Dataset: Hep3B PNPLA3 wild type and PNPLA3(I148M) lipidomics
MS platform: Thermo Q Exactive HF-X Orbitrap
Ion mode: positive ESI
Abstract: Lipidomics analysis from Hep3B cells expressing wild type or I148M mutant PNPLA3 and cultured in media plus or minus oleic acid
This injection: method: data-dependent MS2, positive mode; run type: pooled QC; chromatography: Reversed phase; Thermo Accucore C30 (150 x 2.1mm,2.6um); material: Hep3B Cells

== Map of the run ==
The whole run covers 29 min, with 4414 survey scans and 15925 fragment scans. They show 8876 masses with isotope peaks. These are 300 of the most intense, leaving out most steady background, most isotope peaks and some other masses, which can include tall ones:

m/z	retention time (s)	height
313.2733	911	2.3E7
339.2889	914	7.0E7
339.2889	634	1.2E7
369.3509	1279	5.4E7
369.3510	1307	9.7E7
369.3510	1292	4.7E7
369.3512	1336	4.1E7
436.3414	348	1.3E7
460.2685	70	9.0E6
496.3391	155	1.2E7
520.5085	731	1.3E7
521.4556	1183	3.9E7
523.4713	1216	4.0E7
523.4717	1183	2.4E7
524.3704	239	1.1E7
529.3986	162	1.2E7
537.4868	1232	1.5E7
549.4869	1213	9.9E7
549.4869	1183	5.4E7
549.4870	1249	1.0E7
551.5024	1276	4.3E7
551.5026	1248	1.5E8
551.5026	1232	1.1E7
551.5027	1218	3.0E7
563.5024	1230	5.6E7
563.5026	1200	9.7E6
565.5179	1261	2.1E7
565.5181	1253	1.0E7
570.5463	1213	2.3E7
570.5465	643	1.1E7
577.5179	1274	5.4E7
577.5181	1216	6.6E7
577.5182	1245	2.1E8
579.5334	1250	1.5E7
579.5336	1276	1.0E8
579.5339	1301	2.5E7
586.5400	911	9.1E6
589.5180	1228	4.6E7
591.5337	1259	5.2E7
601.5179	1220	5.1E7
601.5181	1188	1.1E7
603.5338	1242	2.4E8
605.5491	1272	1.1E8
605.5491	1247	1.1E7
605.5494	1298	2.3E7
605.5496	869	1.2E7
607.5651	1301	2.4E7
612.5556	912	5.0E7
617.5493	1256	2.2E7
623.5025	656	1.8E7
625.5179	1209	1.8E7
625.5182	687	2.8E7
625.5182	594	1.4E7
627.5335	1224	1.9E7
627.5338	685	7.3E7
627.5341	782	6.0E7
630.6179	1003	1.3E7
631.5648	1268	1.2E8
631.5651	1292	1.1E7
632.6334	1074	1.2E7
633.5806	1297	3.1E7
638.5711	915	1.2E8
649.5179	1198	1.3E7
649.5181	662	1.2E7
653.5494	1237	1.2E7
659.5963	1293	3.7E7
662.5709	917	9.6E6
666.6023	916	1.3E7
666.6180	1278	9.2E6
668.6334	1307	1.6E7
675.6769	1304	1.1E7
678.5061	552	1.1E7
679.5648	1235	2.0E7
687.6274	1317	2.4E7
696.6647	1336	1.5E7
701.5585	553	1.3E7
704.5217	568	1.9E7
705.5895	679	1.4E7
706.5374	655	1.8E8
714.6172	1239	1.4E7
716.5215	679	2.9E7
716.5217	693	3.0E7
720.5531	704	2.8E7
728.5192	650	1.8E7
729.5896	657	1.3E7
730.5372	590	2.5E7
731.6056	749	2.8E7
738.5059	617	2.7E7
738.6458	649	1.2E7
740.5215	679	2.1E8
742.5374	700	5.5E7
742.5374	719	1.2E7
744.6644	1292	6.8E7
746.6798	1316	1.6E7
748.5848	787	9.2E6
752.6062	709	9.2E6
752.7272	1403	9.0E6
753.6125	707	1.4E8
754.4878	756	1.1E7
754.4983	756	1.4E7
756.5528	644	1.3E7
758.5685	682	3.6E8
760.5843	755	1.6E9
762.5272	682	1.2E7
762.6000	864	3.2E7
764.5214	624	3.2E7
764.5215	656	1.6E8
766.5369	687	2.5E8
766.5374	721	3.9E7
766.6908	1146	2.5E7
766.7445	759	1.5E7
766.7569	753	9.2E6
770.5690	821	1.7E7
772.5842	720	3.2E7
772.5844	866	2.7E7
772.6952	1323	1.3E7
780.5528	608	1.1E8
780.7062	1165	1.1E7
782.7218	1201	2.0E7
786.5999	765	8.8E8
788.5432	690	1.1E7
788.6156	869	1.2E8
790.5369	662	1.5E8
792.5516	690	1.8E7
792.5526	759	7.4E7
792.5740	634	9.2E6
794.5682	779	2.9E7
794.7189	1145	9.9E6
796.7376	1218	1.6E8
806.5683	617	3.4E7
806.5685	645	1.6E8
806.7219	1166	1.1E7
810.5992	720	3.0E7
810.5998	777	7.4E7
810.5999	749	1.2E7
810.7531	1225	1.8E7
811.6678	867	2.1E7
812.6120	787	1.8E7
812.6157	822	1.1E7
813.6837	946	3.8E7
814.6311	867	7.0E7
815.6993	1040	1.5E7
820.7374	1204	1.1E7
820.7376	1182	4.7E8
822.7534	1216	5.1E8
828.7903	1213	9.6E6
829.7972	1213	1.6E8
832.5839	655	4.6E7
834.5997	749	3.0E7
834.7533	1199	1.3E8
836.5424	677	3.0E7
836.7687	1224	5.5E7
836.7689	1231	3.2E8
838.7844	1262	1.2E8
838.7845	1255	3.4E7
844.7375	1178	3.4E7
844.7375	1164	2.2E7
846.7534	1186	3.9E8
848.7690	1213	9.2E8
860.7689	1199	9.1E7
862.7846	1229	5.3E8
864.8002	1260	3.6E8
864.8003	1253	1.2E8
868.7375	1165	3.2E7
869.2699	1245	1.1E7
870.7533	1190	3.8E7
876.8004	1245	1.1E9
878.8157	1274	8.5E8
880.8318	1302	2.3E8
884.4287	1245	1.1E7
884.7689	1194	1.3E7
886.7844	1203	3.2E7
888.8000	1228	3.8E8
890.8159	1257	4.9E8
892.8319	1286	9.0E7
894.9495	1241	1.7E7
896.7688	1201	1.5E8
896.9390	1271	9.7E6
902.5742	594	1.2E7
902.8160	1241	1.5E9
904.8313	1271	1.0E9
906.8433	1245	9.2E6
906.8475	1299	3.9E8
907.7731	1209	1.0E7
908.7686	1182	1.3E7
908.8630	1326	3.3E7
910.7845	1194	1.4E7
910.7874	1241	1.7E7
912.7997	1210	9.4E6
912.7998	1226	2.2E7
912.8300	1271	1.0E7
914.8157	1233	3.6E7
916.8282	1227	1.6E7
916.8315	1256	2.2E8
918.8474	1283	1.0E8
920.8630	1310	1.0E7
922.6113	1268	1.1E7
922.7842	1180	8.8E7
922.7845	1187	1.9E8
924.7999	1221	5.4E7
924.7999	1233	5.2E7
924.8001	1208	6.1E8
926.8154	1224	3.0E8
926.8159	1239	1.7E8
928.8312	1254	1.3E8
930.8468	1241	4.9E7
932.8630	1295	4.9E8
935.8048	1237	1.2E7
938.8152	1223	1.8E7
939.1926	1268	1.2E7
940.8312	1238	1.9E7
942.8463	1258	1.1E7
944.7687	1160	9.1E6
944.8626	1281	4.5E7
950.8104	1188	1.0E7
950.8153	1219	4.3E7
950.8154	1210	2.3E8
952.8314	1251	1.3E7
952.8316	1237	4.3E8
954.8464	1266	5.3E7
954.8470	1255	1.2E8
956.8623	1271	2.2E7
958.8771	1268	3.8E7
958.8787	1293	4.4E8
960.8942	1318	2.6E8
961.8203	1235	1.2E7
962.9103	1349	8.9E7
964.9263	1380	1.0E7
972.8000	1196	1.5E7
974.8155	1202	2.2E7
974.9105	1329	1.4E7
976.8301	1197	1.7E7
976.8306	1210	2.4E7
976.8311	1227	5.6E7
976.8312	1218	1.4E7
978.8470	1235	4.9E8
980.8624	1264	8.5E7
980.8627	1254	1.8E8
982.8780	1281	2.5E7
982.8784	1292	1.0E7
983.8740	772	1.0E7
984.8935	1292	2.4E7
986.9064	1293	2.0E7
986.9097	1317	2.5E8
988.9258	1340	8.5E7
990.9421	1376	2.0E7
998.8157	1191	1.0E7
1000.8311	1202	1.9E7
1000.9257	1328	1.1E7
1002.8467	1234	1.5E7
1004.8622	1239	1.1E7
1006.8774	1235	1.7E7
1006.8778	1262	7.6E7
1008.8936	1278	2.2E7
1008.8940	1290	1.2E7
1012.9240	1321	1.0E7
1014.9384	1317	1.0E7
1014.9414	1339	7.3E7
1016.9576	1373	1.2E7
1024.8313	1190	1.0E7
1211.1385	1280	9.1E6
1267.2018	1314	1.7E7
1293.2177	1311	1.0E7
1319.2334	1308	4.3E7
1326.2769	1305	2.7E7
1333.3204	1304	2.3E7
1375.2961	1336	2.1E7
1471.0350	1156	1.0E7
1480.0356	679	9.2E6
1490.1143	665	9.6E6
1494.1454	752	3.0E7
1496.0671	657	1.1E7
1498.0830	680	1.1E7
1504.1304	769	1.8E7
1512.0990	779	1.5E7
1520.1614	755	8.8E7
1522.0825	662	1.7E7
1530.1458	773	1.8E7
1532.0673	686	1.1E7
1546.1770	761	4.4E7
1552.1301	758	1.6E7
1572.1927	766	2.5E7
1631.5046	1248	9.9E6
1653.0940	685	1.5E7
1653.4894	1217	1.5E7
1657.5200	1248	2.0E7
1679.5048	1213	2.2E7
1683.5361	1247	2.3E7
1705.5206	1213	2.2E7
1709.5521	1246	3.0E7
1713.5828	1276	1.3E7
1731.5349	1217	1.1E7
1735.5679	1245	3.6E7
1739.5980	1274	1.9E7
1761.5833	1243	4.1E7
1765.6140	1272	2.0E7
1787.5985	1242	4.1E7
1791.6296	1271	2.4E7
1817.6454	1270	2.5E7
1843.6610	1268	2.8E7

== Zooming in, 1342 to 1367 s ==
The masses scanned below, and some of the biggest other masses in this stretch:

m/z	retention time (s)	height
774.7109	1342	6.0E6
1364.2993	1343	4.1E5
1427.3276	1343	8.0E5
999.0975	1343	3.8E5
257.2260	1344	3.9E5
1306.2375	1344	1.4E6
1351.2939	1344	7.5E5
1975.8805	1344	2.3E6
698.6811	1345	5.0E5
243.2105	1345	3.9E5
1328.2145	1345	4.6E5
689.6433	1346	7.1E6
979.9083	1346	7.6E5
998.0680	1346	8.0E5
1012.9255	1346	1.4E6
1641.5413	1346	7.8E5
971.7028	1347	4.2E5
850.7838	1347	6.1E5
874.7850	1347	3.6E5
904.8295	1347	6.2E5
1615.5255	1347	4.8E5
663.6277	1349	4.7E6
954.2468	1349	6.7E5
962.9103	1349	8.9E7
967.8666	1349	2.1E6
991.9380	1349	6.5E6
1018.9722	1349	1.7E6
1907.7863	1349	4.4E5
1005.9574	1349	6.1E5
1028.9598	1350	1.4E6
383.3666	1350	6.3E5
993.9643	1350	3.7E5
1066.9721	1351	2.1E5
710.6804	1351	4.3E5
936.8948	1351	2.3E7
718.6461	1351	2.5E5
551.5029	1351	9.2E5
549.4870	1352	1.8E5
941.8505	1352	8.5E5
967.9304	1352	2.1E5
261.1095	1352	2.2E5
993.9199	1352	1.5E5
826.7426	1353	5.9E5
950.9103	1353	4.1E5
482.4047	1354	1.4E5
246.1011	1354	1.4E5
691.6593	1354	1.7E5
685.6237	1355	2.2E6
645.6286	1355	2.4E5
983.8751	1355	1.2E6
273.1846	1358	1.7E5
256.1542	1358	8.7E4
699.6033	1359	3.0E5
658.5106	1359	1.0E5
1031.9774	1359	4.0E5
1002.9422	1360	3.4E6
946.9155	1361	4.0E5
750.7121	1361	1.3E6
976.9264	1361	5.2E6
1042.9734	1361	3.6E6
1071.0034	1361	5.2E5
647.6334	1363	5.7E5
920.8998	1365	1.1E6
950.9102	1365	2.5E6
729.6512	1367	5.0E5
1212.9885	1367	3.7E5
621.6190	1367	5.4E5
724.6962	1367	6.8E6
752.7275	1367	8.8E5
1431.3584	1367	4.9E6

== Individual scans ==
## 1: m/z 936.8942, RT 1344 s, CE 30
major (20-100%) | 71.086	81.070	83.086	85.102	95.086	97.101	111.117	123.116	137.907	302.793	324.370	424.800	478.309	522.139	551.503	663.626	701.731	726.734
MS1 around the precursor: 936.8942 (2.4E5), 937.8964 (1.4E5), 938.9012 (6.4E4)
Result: Best ion formula, uncertain: C59H118NO6+.

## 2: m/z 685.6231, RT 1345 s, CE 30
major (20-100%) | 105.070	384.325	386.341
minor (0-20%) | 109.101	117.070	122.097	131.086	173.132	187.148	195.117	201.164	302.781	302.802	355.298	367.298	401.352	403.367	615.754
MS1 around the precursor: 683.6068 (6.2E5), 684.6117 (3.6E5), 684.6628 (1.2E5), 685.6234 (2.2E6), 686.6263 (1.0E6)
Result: Best ion formula, uncertain: C44H81N2O3+.

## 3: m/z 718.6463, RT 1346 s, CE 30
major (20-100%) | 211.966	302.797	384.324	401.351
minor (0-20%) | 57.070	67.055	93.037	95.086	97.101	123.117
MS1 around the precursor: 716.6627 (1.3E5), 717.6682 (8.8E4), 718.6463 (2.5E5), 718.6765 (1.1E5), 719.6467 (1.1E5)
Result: No annotation.

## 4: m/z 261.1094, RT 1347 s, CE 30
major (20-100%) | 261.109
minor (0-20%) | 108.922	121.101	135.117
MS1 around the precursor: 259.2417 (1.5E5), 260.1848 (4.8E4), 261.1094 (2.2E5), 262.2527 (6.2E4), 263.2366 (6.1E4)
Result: C13H18NaO4+; most likely C13H18O4 as [M+Na]+. No structure assigned. Another ion of the same compound would help confirm this.
Peak assignments: 121.101 = C9H13+ (loss of C4H5NaO4); 135.117 = C10H15+ (loss of C3H3NaO4); 261.109 = C13H18NaO4+ (precursor)

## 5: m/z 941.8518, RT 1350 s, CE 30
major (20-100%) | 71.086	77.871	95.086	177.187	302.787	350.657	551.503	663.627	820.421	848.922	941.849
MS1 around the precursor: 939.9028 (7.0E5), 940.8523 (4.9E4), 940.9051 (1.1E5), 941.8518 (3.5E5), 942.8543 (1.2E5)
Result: No annotation.

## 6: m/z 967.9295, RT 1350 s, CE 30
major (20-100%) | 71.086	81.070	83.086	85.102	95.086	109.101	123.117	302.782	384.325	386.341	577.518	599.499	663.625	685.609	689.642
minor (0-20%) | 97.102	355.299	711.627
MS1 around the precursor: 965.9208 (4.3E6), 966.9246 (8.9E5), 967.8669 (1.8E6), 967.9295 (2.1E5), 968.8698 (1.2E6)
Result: Unassigned. The spectrum may be mixed.

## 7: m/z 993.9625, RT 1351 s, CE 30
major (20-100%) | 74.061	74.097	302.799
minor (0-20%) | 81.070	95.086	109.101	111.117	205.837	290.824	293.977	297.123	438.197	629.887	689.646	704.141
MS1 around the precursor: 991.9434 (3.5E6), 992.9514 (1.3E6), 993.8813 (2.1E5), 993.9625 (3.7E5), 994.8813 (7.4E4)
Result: Not annotated.

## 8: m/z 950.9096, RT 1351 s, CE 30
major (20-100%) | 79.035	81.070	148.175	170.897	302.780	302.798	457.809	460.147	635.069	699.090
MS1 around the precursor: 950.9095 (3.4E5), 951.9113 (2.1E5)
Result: Best ion formula, uncertain: C60H120NO6+. Much of the strong signal is not assigned to this ion.

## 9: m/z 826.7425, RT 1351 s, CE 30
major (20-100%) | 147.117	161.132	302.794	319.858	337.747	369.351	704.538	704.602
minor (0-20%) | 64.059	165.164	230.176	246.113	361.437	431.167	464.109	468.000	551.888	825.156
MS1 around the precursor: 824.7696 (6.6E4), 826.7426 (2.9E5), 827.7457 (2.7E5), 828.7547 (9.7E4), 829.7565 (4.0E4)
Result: No confident match or formula.

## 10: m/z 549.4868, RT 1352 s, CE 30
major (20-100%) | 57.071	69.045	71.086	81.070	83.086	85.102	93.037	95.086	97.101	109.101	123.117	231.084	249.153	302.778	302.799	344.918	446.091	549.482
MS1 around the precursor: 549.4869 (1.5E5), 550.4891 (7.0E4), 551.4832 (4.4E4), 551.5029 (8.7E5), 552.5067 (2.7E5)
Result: Unknown.

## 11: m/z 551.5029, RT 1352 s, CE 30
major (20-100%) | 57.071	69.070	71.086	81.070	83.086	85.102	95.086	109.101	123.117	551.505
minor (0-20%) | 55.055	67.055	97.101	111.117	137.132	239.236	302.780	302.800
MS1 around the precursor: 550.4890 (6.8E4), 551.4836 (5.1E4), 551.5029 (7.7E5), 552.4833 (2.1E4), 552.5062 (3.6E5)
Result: The ion is C35H67O4+.
Peak assignments: 55.055 = C4H7+; 57.071 = C4H9+; 67.055 = C5H7+; 69.070 = C5H9+; 71.086 = C5H11+; 81.070 = C6H9+; 83.086 = C6H11+; 85.102 = C6H13+; 95.086 = C7H11+; 97.101 = C7H13+; 109.101 = C8H13+; 111.117 = C8H15+; 123.117 = C9H15+; 137.132 = C10H17+; 551.505 = C35H67O4+ (precursor)

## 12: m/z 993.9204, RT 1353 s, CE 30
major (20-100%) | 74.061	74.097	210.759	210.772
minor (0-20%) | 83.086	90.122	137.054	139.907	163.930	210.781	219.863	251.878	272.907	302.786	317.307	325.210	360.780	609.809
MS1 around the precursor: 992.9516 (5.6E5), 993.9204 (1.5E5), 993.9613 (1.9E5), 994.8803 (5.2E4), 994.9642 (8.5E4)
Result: Not annotated. The spectrum may be mixed.

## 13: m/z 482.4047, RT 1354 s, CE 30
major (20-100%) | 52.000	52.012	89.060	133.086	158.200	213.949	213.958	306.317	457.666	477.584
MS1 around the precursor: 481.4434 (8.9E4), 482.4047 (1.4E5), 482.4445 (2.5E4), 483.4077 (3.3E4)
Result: Not annotated.

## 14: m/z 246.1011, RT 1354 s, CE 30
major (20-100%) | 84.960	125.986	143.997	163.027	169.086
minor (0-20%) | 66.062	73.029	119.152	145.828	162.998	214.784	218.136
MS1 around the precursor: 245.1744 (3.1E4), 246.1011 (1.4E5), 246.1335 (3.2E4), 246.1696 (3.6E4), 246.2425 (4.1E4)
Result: Likely calcium adduct ion: CaC9H20NO4+.

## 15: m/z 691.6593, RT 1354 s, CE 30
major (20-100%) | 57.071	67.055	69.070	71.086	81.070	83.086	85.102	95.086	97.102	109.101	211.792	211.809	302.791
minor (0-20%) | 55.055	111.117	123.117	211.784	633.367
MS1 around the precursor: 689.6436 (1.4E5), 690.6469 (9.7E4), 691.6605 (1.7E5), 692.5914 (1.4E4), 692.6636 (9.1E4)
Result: Best ion formula, uncertain: C45H87O4+.
Peak assignments: 55.055 = C4H7+; 57.071 = C4H9+; 67.055 = C5H7+; 69.070 = C5H9+; 71.086 = C5H11+; 81.070 = C6H9+; 83.086 = C6H11+; 85.102 = C6H13+; 95.086 = C7H11+; 97.102 = C7H13+; 109.101 = C8H13+; 111.117 = C8H15+; 123.117 = C9H15+

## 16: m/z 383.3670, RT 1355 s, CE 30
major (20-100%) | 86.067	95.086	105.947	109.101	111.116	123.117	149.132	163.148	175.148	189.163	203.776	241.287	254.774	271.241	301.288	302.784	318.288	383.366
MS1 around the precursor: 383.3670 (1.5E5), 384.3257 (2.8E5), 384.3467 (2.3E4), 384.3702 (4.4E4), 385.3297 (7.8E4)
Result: Best ion formula, uncertain: C28H47+. Possibly formed in the source.

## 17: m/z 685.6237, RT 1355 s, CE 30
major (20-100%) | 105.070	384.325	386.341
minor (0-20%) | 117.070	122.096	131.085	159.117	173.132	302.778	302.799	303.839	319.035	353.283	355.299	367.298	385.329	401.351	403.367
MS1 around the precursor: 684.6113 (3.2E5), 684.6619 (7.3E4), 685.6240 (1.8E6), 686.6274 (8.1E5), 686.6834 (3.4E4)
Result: Best ion formula, uncertain: C44H81N2O3+.

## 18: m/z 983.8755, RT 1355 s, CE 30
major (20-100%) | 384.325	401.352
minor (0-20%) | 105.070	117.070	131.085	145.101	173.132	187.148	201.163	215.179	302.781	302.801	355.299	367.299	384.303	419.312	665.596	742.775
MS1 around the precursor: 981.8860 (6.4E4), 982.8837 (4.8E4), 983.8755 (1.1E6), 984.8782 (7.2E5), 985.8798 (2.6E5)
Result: Unknown.

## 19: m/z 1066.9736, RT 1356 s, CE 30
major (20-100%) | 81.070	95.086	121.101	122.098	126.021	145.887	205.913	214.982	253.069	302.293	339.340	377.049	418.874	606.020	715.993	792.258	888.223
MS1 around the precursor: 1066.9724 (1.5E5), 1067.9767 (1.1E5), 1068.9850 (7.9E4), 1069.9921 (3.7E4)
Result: No confident match or formula.

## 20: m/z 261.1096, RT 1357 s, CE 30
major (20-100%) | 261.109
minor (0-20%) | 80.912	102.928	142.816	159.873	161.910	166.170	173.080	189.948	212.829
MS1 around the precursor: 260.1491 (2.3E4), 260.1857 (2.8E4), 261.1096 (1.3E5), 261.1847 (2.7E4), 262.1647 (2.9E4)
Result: The ion is C13H18NaO4+. Another ion of the same compound would help confirm this.

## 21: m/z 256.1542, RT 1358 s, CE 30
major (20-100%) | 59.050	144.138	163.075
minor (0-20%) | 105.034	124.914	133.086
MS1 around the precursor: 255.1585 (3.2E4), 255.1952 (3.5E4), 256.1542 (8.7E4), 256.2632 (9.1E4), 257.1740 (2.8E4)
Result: The ion is C13H22NO4+.
Peak assignments: 59.050 = C3H7O+ (loss of C10H15NO3); 105.034 = C7H5O+; 133.086 = C6H13O3+ (loss of C7H9NO); 163.075 = C10H11O2+

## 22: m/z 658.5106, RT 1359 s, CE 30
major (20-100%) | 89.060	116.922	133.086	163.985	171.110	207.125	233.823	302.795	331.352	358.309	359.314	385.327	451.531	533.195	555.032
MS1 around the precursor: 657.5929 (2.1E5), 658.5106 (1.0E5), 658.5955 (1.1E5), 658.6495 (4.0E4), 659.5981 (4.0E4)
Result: Unassigned. The spectrum may be mixed.

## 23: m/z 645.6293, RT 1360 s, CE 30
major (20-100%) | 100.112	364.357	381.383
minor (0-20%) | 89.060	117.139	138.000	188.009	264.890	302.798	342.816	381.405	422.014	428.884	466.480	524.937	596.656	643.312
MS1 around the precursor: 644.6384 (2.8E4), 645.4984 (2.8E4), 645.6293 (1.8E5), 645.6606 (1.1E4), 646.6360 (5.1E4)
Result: The ion is C42H81N2O2+.

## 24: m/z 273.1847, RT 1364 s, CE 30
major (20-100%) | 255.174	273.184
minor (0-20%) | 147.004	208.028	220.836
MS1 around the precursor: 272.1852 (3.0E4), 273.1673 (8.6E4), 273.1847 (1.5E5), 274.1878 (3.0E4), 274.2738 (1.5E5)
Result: Best ion formula, uncertain: C18H25O2+.
Peak assignments: 255.174 = C18H23O+ (loss of H2O); 273.184 = C18H25O2+ (precursor)

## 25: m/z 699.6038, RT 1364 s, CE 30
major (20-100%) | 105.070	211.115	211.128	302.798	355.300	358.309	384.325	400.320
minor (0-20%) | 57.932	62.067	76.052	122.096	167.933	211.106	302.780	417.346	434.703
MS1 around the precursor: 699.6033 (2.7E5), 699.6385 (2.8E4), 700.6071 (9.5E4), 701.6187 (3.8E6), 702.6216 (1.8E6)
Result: Unassigned.

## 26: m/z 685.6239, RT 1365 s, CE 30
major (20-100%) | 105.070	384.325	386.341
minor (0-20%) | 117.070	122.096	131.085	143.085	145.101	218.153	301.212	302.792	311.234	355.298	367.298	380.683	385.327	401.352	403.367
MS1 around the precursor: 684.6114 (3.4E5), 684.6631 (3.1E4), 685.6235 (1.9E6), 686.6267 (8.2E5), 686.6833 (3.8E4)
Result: Best ion formula, uncertain: C44H81N2O3+.

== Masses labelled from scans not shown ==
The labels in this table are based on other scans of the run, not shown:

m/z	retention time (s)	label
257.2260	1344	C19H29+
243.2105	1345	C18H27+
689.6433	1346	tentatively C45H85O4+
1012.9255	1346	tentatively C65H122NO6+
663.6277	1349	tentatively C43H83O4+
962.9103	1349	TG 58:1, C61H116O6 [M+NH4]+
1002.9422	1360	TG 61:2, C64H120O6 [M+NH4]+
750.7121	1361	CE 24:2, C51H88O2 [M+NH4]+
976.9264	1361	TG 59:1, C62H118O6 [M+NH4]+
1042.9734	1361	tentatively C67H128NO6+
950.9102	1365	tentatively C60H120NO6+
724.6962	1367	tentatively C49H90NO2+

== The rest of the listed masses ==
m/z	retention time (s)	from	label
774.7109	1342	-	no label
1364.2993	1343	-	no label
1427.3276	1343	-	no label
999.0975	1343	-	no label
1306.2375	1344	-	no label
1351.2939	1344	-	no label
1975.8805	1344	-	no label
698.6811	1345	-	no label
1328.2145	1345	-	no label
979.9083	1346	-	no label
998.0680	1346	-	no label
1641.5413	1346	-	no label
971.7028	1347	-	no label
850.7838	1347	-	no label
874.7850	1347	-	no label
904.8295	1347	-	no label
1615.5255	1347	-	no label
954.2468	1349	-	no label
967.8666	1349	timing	probably [M+Na]+ of the molecule that gives 962.9103 (TG 58:1)
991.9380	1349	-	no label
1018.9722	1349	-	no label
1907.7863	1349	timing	probably [2M+NH4]+ of the molecule that gives 962.9103 (TG 58:1)
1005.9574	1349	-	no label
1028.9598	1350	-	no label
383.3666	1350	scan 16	tentatively C28H47+
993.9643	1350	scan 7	no label
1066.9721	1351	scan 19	no label
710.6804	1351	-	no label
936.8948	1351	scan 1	tentatively C59H118NO6+
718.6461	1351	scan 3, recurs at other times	no label (perhaps background, or a peak's tail)
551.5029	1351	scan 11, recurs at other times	C35H67O4+ (perhaps background, or a peak's tail)
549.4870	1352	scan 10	no label
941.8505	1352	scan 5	no label
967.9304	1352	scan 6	no label
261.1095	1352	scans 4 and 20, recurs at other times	probably C13H18O4 [M+Na]+ (perhaps background, or a peak's tail)
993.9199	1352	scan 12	no label
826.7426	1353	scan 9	no label
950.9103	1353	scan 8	tentatively C60H120NO6+ (the spectrum may be mixed)
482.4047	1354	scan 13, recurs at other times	no label (perhaps background, or a peak's tail)
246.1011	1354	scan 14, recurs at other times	probably a calcium adduct ion (perhaps background, or a peak's tail)
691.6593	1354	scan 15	tentatively C45H87O4+
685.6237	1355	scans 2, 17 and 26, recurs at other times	tentatively C44H81N2O3+ (perhaps background, or a peak's tail)
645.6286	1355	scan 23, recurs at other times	probably C42H81N2O2+ (perhaps background, or a peak's tail)
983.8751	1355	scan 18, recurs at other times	no label (perhaps background, or a peak's tail)
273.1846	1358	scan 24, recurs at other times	tentatively C18H25O2+ (perhaps background, or a peak's tail)
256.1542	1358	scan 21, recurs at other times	C13H22NO4+ (perhaps background, or a peak's tail)
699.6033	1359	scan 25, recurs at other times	no label (perhaps background, or a peak's tail)
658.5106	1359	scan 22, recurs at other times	no label (perhaps background, or a peak's tail)
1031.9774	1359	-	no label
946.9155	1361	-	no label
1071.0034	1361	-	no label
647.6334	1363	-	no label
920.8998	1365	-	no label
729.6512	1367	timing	probably [M+Na]+ of the molecule that gives 724.6962 (tentatively C49H86O2)
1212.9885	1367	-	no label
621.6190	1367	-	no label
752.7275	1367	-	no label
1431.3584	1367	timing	probably [2M+NH4]+ of the molecule that gives 724.6962 (tentatively C49H86O2)

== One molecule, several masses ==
- At 1349 s, 3 masses probably come from one molecule, TG 58:1 (C61H116O6): 962.9103 [M+NH4]+, 967.8666 [M+Na]+ and 1907.7863 [2M+NH4]+.
- At 1367 s, 3 masses probably come from one molecule, C49H86O2: 724.6962 [M+NH4]+, 729.6512 [M+Na]+ and 1431.3584 [2M+NH4]+.